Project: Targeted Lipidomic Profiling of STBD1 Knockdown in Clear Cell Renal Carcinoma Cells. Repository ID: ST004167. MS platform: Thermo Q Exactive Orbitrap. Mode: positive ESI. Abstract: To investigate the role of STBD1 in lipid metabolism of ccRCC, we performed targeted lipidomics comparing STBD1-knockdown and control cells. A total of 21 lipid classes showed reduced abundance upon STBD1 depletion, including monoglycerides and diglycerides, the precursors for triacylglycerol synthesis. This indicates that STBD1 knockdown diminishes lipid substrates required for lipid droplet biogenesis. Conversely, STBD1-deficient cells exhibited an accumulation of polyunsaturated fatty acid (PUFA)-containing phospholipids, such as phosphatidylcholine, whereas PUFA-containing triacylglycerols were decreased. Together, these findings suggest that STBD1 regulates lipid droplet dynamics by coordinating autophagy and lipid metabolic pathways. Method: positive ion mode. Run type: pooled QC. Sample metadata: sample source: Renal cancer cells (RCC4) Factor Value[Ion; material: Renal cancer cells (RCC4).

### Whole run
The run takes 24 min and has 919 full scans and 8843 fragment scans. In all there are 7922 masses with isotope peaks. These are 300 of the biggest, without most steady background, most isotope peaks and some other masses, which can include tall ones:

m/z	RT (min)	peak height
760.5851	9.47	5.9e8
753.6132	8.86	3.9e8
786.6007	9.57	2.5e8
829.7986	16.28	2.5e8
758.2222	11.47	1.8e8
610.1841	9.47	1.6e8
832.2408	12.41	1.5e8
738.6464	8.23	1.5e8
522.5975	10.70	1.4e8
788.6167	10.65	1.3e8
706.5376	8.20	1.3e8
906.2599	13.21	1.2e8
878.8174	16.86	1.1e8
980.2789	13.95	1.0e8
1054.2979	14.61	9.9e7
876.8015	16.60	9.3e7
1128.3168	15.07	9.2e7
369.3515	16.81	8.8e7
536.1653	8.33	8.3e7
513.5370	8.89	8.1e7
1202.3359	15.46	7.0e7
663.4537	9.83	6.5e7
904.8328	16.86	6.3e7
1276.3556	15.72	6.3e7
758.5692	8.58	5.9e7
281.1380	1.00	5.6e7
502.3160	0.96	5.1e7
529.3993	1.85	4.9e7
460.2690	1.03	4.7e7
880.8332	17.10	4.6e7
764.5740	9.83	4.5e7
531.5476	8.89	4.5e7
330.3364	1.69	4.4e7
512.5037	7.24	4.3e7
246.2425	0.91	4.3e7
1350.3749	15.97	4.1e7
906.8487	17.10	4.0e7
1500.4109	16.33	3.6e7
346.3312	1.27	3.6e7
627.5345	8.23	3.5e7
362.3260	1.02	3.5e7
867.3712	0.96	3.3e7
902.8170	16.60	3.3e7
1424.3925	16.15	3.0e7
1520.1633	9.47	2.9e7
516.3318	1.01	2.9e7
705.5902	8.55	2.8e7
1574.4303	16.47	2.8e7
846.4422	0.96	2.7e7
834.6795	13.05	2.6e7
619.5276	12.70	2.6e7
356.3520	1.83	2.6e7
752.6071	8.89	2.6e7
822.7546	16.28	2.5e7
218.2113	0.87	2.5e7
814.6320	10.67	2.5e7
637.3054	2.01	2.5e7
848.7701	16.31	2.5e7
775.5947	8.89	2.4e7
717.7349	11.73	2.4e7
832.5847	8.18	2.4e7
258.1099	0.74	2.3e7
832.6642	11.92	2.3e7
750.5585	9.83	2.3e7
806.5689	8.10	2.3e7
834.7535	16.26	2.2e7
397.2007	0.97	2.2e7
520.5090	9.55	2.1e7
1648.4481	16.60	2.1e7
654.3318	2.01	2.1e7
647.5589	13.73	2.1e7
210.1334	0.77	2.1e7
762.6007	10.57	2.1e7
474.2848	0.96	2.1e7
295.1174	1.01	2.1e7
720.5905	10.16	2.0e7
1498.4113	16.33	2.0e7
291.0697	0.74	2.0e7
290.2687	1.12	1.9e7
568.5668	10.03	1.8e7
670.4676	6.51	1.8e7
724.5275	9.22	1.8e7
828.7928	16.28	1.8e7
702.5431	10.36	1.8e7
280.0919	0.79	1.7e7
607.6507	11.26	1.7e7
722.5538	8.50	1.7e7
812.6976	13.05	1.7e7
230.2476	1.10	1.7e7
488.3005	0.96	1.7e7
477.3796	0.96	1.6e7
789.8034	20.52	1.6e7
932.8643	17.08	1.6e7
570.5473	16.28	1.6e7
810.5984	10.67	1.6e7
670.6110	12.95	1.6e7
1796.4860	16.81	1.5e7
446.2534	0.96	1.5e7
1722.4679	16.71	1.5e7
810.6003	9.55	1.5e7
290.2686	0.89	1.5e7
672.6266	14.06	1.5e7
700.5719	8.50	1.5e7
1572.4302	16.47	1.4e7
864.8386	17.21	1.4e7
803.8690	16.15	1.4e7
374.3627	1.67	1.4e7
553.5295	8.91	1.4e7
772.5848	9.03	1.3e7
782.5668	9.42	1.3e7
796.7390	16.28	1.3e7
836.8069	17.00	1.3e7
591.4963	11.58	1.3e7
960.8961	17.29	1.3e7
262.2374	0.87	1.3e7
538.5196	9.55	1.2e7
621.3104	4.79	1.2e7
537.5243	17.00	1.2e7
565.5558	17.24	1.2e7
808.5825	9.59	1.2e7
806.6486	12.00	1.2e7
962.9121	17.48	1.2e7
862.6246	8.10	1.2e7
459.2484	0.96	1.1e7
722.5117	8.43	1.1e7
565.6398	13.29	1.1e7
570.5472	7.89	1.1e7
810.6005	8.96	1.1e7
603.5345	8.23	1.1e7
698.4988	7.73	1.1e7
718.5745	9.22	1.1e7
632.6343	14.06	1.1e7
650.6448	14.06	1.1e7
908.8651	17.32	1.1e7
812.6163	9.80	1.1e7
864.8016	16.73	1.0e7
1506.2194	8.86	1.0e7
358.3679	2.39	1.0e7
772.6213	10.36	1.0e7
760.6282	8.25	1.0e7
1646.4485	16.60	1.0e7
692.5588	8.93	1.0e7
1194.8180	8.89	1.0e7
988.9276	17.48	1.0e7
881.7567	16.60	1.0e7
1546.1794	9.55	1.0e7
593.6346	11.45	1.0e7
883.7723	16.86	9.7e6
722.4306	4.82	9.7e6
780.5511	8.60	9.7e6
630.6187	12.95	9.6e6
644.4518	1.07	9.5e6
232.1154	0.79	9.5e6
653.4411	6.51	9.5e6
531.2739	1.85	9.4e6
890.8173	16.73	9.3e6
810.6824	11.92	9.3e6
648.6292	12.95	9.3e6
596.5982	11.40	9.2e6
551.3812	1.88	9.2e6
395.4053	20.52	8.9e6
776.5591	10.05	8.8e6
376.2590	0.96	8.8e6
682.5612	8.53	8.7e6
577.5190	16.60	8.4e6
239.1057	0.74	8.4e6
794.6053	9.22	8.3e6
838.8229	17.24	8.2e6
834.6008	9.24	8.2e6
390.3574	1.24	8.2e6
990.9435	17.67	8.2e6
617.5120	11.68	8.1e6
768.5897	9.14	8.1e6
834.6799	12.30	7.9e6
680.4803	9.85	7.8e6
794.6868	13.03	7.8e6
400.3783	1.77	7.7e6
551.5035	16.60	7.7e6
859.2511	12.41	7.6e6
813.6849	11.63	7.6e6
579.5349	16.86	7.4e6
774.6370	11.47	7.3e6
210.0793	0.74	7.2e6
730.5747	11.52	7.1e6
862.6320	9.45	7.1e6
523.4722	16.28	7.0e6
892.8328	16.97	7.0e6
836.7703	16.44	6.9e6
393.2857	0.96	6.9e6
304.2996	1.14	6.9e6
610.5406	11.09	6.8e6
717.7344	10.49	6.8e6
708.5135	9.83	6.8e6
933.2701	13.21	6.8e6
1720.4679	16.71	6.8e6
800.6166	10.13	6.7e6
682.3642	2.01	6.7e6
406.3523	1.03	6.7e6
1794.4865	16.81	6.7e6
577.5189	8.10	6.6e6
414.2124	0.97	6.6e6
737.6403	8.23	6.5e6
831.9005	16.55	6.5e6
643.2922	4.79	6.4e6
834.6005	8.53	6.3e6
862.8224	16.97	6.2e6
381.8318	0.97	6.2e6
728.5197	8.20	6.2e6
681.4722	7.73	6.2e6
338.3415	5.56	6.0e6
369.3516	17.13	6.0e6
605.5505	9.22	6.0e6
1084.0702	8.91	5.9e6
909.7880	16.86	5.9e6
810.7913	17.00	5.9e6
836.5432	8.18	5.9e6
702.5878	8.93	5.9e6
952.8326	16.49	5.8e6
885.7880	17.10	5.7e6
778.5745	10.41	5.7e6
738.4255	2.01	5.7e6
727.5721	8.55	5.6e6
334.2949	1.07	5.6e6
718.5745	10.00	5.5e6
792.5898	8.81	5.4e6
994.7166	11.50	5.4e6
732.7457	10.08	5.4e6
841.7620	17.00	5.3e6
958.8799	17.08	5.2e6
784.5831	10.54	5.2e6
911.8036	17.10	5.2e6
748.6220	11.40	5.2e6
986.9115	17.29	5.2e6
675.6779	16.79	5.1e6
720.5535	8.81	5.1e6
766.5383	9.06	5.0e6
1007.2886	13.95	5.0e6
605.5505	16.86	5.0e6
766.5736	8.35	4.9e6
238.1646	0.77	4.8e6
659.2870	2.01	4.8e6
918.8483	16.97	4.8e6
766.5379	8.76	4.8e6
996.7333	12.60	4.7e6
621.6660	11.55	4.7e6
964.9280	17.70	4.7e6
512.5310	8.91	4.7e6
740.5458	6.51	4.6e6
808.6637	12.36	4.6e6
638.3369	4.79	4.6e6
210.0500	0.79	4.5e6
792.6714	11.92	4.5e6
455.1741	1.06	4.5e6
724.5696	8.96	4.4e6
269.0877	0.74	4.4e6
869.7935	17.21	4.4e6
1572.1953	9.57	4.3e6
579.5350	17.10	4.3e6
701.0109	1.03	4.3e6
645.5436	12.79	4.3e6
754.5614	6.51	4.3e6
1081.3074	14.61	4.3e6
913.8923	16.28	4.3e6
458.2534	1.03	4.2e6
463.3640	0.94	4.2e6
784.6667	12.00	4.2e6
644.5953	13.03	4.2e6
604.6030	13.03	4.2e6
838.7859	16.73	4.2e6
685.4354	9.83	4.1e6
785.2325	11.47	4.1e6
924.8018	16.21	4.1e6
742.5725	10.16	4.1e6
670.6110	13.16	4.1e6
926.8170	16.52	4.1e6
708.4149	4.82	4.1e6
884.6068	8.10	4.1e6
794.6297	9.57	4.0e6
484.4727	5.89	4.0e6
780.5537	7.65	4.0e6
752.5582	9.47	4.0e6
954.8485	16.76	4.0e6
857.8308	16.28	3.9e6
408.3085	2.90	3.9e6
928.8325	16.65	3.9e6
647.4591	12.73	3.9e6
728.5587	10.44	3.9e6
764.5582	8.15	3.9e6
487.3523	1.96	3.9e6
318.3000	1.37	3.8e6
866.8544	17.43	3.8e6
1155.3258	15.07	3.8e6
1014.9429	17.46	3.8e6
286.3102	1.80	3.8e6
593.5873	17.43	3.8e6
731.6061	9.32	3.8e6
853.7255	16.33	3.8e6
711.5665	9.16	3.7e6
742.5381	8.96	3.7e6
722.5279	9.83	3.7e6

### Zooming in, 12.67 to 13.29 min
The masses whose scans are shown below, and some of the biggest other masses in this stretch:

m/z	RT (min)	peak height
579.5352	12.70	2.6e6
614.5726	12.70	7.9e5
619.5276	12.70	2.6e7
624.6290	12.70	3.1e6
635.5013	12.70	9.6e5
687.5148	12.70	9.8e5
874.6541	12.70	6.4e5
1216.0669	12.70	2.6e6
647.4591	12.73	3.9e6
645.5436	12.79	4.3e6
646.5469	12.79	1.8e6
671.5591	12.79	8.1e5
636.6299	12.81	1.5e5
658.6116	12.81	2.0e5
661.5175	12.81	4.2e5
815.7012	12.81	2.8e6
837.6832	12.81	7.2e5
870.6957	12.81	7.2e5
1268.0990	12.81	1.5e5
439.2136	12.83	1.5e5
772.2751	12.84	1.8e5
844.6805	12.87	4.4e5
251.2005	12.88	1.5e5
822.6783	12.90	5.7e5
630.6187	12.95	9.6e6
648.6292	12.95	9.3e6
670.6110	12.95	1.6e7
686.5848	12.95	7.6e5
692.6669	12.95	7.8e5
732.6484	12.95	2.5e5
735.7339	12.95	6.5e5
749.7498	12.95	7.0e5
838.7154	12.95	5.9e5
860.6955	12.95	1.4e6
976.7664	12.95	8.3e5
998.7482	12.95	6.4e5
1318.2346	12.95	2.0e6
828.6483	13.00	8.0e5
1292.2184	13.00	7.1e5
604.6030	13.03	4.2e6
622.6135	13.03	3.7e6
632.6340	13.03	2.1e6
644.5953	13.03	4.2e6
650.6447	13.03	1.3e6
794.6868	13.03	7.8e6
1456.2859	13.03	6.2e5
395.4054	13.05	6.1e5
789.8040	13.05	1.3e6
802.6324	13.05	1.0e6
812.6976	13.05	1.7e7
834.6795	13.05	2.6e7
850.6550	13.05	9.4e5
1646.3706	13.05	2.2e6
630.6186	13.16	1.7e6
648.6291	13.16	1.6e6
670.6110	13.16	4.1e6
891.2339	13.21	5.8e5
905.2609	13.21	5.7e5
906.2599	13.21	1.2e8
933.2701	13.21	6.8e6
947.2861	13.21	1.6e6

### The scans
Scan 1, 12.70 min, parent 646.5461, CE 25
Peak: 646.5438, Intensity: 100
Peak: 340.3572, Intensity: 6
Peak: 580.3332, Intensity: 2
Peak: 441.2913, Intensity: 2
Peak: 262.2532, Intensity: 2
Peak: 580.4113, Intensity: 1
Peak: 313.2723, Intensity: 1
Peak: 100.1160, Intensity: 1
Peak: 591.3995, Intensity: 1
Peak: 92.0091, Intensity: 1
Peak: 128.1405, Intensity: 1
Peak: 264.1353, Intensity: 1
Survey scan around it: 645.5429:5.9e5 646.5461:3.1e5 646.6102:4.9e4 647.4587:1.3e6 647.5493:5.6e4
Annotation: Tentative composition C39H74NaO5+. What was isolated is the M+1 isotope of that ion.

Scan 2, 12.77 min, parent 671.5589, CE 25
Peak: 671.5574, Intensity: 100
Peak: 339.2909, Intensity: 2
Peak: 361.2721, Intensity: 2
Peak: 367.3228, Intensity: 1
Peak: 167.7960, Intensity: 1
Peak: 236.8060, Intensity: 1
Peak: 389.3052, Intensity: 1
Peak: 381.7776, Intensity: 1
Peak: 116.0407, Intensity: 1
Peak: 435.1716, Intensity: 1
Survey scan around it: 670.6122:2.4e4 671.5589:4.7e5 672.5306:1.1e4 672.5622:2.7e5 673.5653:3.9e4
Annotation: Formula candidates: C41H76NaO5+ 0.28.

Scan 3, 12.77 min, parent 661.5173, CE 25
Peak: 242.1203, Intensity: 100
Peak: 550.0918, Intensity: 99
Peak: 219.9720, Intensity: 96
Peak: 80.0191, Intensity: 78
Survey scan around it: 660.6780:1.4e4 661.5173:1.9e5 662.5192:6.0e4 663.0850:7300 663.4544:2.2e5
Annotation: Composition C39H74KO5+; not identified further. This ion alone may not settle the call. Some main peaks are unassigned, so the spectrum may be mixed.

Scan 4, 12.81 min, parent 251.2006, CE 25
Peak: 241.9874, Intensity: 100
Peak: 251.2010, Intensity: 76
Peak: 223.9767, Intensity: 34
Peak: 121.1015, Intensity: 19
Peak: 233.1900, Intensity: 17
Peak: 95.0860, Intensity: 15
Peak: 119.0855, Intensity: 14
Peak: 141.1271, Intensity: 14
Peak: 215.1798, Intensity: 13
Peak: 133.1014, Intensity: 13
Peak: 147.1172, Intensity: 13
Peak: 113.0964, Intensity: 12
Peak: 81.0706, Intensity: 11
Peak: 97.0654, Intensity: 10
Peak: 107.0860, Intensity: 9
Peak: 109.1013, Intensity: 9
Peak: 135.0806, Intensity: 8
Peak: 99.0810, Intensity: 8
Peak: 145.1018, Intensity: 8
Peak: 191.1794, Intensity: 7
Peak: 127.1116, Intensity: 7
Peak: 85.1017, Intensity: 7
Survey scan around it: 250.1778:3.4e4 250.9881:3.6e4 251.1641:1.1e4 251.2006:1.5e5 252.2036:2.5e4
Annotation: Composition C16H27O2+; not identified further. Confidence 0.91.
Peak formulas, by exact mass:
- 251.2010: precursor
- 233.1900: C16H25O+ loss of H2O
- 215.1798: C16H23+ loss of 2 H2O
- 191.1794: C14H23+ loss of C2H4O2
- 147.1172: C11H15+
- 141.1271: C9H17O+
- 135.0806: C9H11O+
- 133.1014: C10H13+
- 127.1116: C8H15O+
- 121.1015: C9H13+
- 119.0855: C9H11+
- 113.0964: C7H13O+
- 109.1013: C8H13+
- 107.0860: C8H11+
- 99.0810: C6H11O+
- 97.0654: C6H9O+
- 95.0860: C7H11+
- 85.1017: C6H13+
- 81.0706: C6H9+

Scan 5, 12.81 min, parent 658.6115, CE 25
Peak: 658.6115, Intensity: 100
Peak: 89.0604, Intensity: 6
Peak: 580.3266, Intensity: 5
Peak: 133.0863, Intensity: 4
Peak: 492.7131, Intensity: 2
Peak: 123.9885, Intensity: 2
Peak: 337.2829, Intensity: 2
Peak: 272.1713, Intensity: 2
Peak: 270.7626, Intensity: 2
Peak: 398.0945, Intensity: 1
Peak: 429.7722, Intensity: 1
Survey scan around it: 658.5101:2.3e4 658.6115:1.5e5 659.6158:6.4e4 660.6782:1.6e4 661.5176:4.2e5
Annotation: Composition C41H81NNaO3+; not identified further. This ion alone may not settle the call.

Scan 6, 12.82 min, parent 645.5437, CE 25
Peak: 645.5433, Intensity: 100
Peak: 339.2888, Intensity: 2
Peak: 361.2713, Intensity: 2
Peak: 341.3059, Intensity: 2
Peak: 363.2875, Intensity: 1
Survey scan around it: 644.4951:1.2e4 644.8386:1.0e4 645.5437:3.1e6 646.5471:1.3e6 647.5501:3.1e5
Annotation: Elutes with scan 3, and together they fit one molecule, C39H74O5, as [M+K]+ there and [M+Na]+ here. That would make the ion C39H74NaO5+.
Peak formulas, by exact mass:
- 645.5433: precursor
- 363.2875: C21H40NaO3+
- 341.3059: C21H41O3+
- 339.2888: C19H40NaO3+

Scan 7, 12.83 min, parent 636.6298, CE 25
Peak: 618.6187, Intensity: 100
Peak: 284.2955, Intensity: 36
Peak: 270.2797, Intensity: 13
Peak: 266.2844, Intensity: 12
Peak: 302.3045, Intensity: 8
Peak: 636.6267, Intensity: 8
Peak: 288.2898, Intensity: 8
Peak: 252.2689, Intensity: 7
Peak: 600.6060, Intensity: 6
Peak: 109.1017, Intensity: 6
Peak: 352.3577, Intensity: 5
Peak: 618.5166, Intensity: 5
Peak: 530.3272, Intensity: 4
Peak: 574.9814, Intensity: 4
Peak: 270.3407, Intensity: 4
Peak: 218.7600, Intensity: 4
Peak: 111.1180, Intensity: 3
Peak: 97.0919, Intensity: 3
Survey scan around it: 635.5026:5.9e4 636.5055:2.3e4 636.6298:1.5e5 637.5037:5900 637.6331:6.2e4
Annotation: Composition C41H82NO3+; not identified further.

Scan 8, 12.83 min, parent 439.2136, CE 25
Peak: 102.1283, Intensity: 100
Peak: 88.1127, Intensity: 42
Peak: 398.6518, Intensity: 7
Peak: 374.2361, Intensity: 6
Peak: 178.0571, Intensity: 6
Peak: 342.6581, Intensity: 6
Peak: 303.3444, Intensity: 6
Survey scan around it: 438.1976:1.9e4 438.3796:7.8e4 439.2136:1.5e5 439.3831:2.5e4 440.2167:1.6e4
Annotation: By mass alone: 102.1283 C6H16N+, 88.1127 C5H14N+.

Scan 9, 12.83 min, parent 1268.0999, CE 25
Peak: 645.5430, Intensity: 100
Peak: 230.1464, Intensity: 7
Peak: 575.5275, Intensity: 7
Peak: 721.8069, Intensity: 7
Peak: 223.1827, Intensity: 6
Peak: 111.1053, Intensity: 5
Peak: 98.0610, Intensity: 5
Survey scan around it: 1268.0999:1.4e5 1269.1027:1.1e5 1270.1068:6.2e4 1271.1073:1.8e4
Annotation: Elutes with scan 3, and together they fit one molecule, C39H74O5, as [M+K]+ there and [2M+Na]+ here. The ion is then C78H148NaO10+.

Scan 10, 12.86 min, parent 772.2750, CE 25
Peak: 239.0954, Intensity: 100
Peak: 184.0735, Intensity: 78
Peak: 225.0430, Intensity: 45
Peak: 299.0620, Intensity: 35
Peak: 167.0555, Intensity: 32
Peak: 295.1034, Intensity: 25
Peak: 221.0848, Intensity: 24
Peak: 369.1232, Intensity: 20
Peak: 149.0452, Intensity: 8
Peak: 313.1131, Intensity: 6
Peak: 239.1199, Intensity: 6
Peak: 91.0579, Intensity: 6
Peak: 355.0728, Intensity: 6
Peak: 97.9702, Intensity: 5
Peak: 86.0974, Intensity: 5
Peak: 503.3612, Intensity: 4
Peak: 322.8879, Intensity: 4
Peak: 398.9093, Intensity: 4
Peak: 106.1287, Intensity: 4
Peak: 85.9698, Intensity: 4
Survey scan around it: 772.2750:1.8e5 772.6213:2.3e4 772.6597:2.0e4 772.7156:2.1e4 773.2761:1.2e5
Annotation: Reads as siloxane background ion. A better scan would help confirm this. Confidence 0.93.

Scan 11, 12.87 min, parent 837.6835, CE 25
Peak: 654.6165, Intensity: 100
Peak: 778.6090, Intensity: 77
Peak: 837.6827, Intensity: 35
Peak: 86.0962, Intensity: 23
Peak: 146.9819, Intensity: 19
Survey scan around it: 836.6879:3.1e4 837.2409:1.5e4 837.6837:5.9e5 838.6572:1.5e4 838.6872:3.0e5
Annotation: Composition C47H95N2NaO6P+; not identified further.

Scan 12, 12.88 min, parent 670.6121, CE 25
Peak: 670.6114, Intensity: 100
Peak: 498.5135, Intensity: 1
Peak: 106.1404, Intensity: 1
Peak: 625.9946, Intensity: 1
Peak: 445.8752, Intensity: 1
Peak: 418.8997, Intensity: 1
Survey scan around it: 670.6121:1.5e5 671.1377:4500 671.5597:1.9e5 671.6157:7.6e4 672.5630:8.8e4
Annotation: Composition C42H81NNaO3+; not identified further. This ion alone may not settle the call.

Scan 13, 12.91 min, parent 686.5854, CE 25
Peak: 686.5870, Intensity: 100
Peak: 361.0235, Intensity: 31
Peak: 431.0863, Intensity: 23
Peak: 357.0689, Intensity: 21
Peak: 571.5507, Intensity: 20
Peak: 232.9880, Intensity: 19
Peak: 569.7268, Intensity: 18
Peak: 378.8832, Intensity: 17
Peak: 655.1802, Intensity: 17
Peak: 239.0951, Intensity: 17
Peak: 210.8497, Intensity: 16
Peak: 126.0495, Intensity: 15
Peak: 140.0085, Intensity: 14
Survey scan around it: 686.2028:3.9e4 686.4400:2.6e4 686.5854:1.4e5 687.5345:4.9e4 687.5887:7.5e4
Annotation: Comes out with scan 12, and together they fit one molecule, C42H81NO3, as [M+Na]+ there and [M+K]+ here. That would make the ion C42H81KNO3+.

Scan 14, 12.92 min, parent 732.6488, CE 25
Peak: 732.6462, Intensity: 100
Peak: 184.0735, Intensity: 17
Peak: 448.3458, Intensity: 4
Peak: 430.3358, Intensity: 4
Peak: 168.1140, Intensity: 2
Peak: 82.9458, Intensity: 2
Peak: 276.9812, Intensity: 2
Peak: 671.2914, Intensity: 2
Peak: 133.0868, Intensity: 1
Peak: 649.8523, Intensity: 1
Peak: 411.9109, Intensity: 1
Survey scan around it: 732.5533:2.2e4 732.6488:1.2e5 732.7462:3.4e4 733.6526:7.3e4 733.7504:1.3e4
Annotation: By mass alone: 168.1140 C8H14N3O+, 133.0868 C6H13O3+.

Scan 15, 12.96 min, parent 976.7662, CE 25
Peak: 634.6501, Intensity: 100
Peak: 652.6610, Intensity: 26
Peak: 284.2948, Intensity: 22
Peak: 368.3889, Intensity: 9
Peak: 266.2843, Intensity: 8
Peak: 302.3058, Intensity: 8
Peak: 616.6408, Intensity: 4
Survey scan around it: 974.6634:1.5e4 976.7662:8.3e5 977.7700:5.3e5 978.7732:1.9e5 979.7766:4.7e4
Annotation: Composition C54H106NO13+; not identified further.

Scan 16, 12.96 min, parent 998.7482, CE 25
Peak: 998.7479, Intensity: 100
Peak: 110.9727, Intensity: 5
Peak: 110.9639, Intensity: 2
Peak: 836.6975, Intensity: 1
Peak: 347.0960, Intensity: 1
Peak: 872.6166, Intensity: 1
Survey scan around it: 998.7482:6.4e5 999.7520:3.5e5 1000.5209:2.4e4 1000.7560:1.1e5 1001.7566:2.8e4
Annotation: Composition C54H105NNaO13+; not identified further. This ion alone may not settle the call.

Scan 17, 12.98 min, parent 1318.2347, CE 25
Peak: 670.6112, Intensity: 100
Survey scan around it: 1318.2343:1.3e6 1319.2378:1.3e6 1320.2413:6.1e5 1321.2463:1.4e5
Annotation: Comes out with scan 12, and together they fit one molecule, C42H81NO3, as [M+Na]+ there and [2M+Na]+ here. So this ion is probably C84H162N2NaO6+.

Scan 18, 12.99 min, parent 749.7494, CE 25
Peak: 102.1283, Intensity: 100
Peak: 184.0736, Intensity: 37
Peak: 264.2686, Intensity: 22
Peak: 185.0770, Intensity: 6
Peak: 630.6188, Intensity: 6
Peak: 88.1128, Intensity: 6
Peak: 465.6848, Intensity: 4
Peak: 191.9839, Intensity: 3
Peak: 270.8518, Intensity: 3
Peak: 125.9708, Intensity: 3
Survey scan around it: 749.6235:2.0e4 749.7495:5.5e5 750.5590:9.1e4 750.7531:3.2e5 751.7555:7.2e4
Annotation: By mass alone: 102.1283 C6H16N+, 88.1128 C5H14N+.

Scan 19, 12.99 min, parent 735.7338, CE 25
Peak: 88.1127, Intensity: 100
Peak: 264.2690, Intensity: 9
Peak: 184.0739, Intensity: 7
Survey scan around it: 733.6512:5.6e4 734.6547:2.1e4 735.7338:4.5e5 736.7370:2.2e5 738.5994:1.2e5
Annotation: Formula candidates: C47H95N2O3+ 0.59. Top candidate: [M+H]+ of C47H94N2O3. Assuming C47H95N2O3+: fragments: 264.2690 C18H34N+, 88.1127 C5H14N+.

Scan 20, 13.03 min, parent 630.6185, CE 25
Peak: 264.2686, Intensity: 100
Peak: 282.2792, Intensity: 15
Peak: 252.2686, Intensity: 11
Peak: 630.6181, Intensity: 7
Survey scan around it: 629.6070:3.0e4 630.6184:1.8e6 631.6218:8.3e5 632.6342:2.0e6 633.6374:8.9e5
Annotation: Composition C42H80NO2+; not identified further.

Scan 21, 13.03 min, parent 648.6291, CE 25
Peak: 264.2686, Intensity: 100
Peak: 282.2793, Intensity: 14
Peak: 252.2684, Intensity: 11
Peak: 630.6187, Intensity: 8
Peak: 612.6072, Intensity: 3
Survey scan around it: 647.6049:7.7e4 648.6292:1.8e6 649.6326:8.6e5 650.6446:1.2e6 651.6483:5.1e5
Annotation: Elutes with scan 12, and together they fit one molecule, C42H81NO3, as [M+Na]+ there and [M+H]+ here. [M+H]+ of Cer 18:1;O2/24:1, C42H81NO3 (rule-based lipid annotation).

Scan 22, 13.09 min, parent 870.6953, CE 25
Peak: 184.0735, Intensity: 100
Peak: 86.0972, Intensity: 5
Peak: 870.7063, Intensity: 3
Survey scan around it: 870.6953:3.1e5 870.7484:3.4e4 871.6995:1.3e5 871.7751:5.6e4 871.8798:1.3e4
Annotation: Ion C50H97NO8P+, likely [M+H]+ of C50H96NO8P; structure open. Confidence 0.98. Likely class: Glycerophospholipids.
Peak formulas, by exact mass:
- 870.7063: precursor
- 184.0735: C5H15NO4P+
- 86.0972: C5H12N+

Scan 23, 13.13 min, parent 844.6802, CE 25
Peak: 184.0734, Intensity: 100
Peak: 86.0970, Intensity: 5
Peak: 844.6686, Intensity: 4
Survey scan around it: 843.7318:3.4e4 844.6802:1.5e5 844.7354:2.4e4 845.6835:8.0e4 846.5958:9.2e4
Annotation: Level 3: PC 40:1 | C48H94NO8P | [M+H]+.
Peak formulas, by exact mass:
- 184.0734: C5H15NO4P+
- 86.0970: C5H12N+

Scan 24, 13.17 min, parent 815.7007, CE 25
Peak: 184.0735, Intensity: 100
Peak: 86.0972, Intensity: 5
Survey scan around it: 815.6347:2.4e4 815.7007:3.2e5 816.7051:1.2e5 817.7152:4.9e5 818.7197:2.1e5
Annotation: [M+H]+ of SM 42:1;O2, C47H95N2O6P. Confidence 0.92.
Peak formulas, by exact mass:
- 184.0735: C5H15NO4P+
- 86.0972: C5H12N+

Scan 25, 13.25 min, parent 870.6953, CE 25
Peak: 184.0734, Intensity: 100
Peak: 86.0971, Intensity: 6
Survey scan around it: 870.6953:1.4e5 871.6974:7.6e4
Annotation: phosphatidylcholine; PC 42:2; C50H96NO8P; [M+H]+.
Peak formulas, by exact mass:
- 184.0734: C5H15NO4P+
- 86.0971: C5H12N+

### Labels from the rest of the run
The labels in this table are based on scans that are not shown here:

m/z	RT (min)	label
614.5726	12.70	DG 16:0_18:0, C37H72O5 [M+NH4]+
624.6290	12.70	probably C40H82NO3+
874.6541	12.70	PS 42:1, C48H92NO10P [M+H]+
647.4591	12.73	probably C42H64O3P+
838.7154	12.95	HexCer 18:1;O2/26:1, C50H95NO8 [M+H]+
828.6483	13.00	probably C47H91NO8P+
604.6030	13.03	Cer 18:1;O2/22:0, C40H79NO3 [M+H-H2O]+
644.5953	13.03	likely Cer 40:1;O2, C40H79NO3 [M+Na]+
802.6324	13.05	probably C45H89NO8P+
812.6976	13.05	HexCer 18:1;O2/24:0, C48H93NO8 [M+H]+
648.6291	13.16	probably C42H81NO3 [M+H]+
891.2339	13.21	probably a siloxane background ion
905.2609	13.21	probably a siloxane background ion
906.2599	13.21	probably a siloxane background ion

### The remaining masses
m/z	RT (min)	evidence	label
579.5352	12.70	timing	probably [M+H-H2O]+ of the molecule that gives 614.5726 (DG 16:0_18:0)
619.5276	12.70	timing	probably [M+Na]+ of the molecule that gives 614.5726 (DG 16:0_18:0)
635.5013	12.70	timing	probably [M+K]+ of the molecule that gives 614.5726 (DG 16:0_18:0)
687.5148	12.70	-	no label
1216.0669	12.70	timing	probably [2M+Na]+ of the molecule that gives 614.5726 (DG 16:0_18:0)
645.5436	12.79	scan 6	tentatively C39H74NaO5+, which with 661.5175 and 1268.0990 fits [M+Na]+ of C39H74O5
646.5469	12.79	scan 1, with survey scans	probably an isotope peak of 645.5436
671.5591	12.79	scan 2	no label
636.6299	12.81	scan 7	probably C41H82NO3+
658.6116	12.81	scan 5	probably C41H81NNaO3+
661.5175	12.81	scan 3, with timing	probably [M+K]+ of the molecule that gives 645.5436 (tentatively C39H74O5)
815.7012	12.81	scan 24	SM 42:1;O2, C47H95N2O6P [M+H]+
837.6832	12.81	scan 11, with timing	probably [M+Na]+ of the molecule that gives 815.7012 (SM 42:1;O2)
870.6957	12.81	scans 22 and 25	PC 42:2, C50H96NO8P [M+H]+
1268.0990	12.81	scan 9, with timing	probably [2M+Na]+ of the molecule that gives 645.5436 (tentatively C39H74O5)
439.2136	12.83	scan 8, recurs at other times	no label (perhaps background, or a peak's tail)
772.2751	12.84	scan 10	probably a siloxane background ion
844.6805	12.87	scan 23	PC 40:1, C48H94NO8P [M+H]+
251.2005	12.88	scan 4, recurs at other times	C16H27O2+ (perhaps background, or a peak's tail)
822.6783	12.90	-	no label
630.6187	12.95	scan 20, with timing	probably [M+H-H2O]+ of the molecule that gives 648.6292 (Cer 18:1;O2/24:1)
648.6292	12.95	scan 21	Cer 18:1;O2/24:1, C42H81NO3 [M+H]+
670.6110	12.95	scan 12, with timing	probably [M+Na]+ of the molecule that gives 648.6292 (Cer 18:1;O2/24:1)
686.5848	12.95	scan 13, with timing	probably [M+K]+ of the molecule that gives 648.6292 (Cer 18:1;O2/24:1)
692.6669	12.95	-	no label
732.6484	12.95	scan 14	no label
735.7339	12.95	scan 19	no label
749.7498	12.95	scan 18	no label
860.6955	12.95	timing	probably [M+Na]+ of the molecule that gives 838.7154 (HexCer 18:1;O2/26:1)
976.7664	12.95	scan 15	probably C54H106NO13+
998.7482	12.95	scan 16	probably C54H105NNaO13+
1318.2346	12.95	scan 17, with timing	probably [2M+Na]+ of the molecule that gives 648.6292 (Cer 18:1;O2/24:1)
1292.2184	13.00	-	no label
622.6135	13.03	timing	probably [M+H]+ of the molecule that gives 644.5953 (likely Cer 40:1;O2)
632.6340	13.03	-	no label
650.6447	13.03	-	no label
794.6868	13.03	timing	probably [M+H-H2O]+ of the molecule that gives 812.6976 (HexCer 18:1;O2/24:0)
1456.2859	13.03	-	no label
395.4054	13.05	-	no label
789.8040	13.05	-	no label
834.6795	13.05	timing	probably [M+Na]+ of the molecule that gives 812.6976 (HexCer 18:1;O2/24:0)
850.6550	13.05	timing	probably [M+K]+ of the molecule that gives 812.6976 (HexCer 18:1;O2/24:0)
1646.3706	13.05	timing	probably [2M+Na]+ of the molecule that gives 812.6976 (HexCer 18:1;O2/24:0)
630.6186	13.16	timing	probably [M+H-H2O]+ of the molecule that gives 648.6291 (C42H81NO3)
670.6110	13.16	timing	probably [M+Na]+ of the molecule that gives 648.6291 (C42H81NO3)
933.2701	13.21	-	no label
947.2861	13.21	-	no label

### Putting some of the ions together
- At 12.70 min, 5 masses probably come from one molecule, DG 16:0_18:0 (C37H72O5): 614.5726 [M+NH4]+, 619.5276 [M+Na]+, 635.5013 [M+K]+, 579.5352 [M+H-H2O]+ and 1216.0669 [2M+Na]+.
- At 12.79 min, 3 masses probably come from one molecule, C39H74O5: 645.5436 [M+Na]+, 661.5175 [M+K]+ and 1268.0990 [2M+Na]+.
- At 12.81 min, 2 masses probably come from one molecule, SM 42:1;O2 (C47H95N2O6P): 815.7012 [M+H]+ and 837.6832 [M+Na]+.
- At 12.95 min, 5 masses probably come from one molecule, Cer 18:1;O2/24:1 (C42H81NO3): 648.6292 [M+H]+, 670.6110 [M+Na]+, 686.5848 [M+K]+, 630.6187 [M+H-H2O]+ and 1318.2346 [2M+Na]+.
- At 12.95 min, 2 masses probably come from one molecule, HexCer 18:1;O2/26:1 (C50H95NO8): 838.7154 [M+H]+ and 860.6955 [M+Na]+.
- At 13.03 min, 2 masses probably come from one molecule, likely Cer 40:1;O2 (C40H79NO3): 644.5953 [M+Na]+ and 622.6135 [M+H]+.
- At 13.05 min, 5 masses probably come from one molecule, HexCer 18:1;O2/24:0 (C48H93NO8): 812.6976 [M+H]+, 834.6795 [M+Na]+, 850.6550 [M+K]+, 794.6868 [M+H-H2O]+ and 1646.3706 [2M+Na]+.
- At 13.16 min, 3 masses probably come from one molecule, C42H81NO3: 648.6291 [M+H]+, 670.6110 [M+Na]+ and 630.6186 [M+H-H2O]+.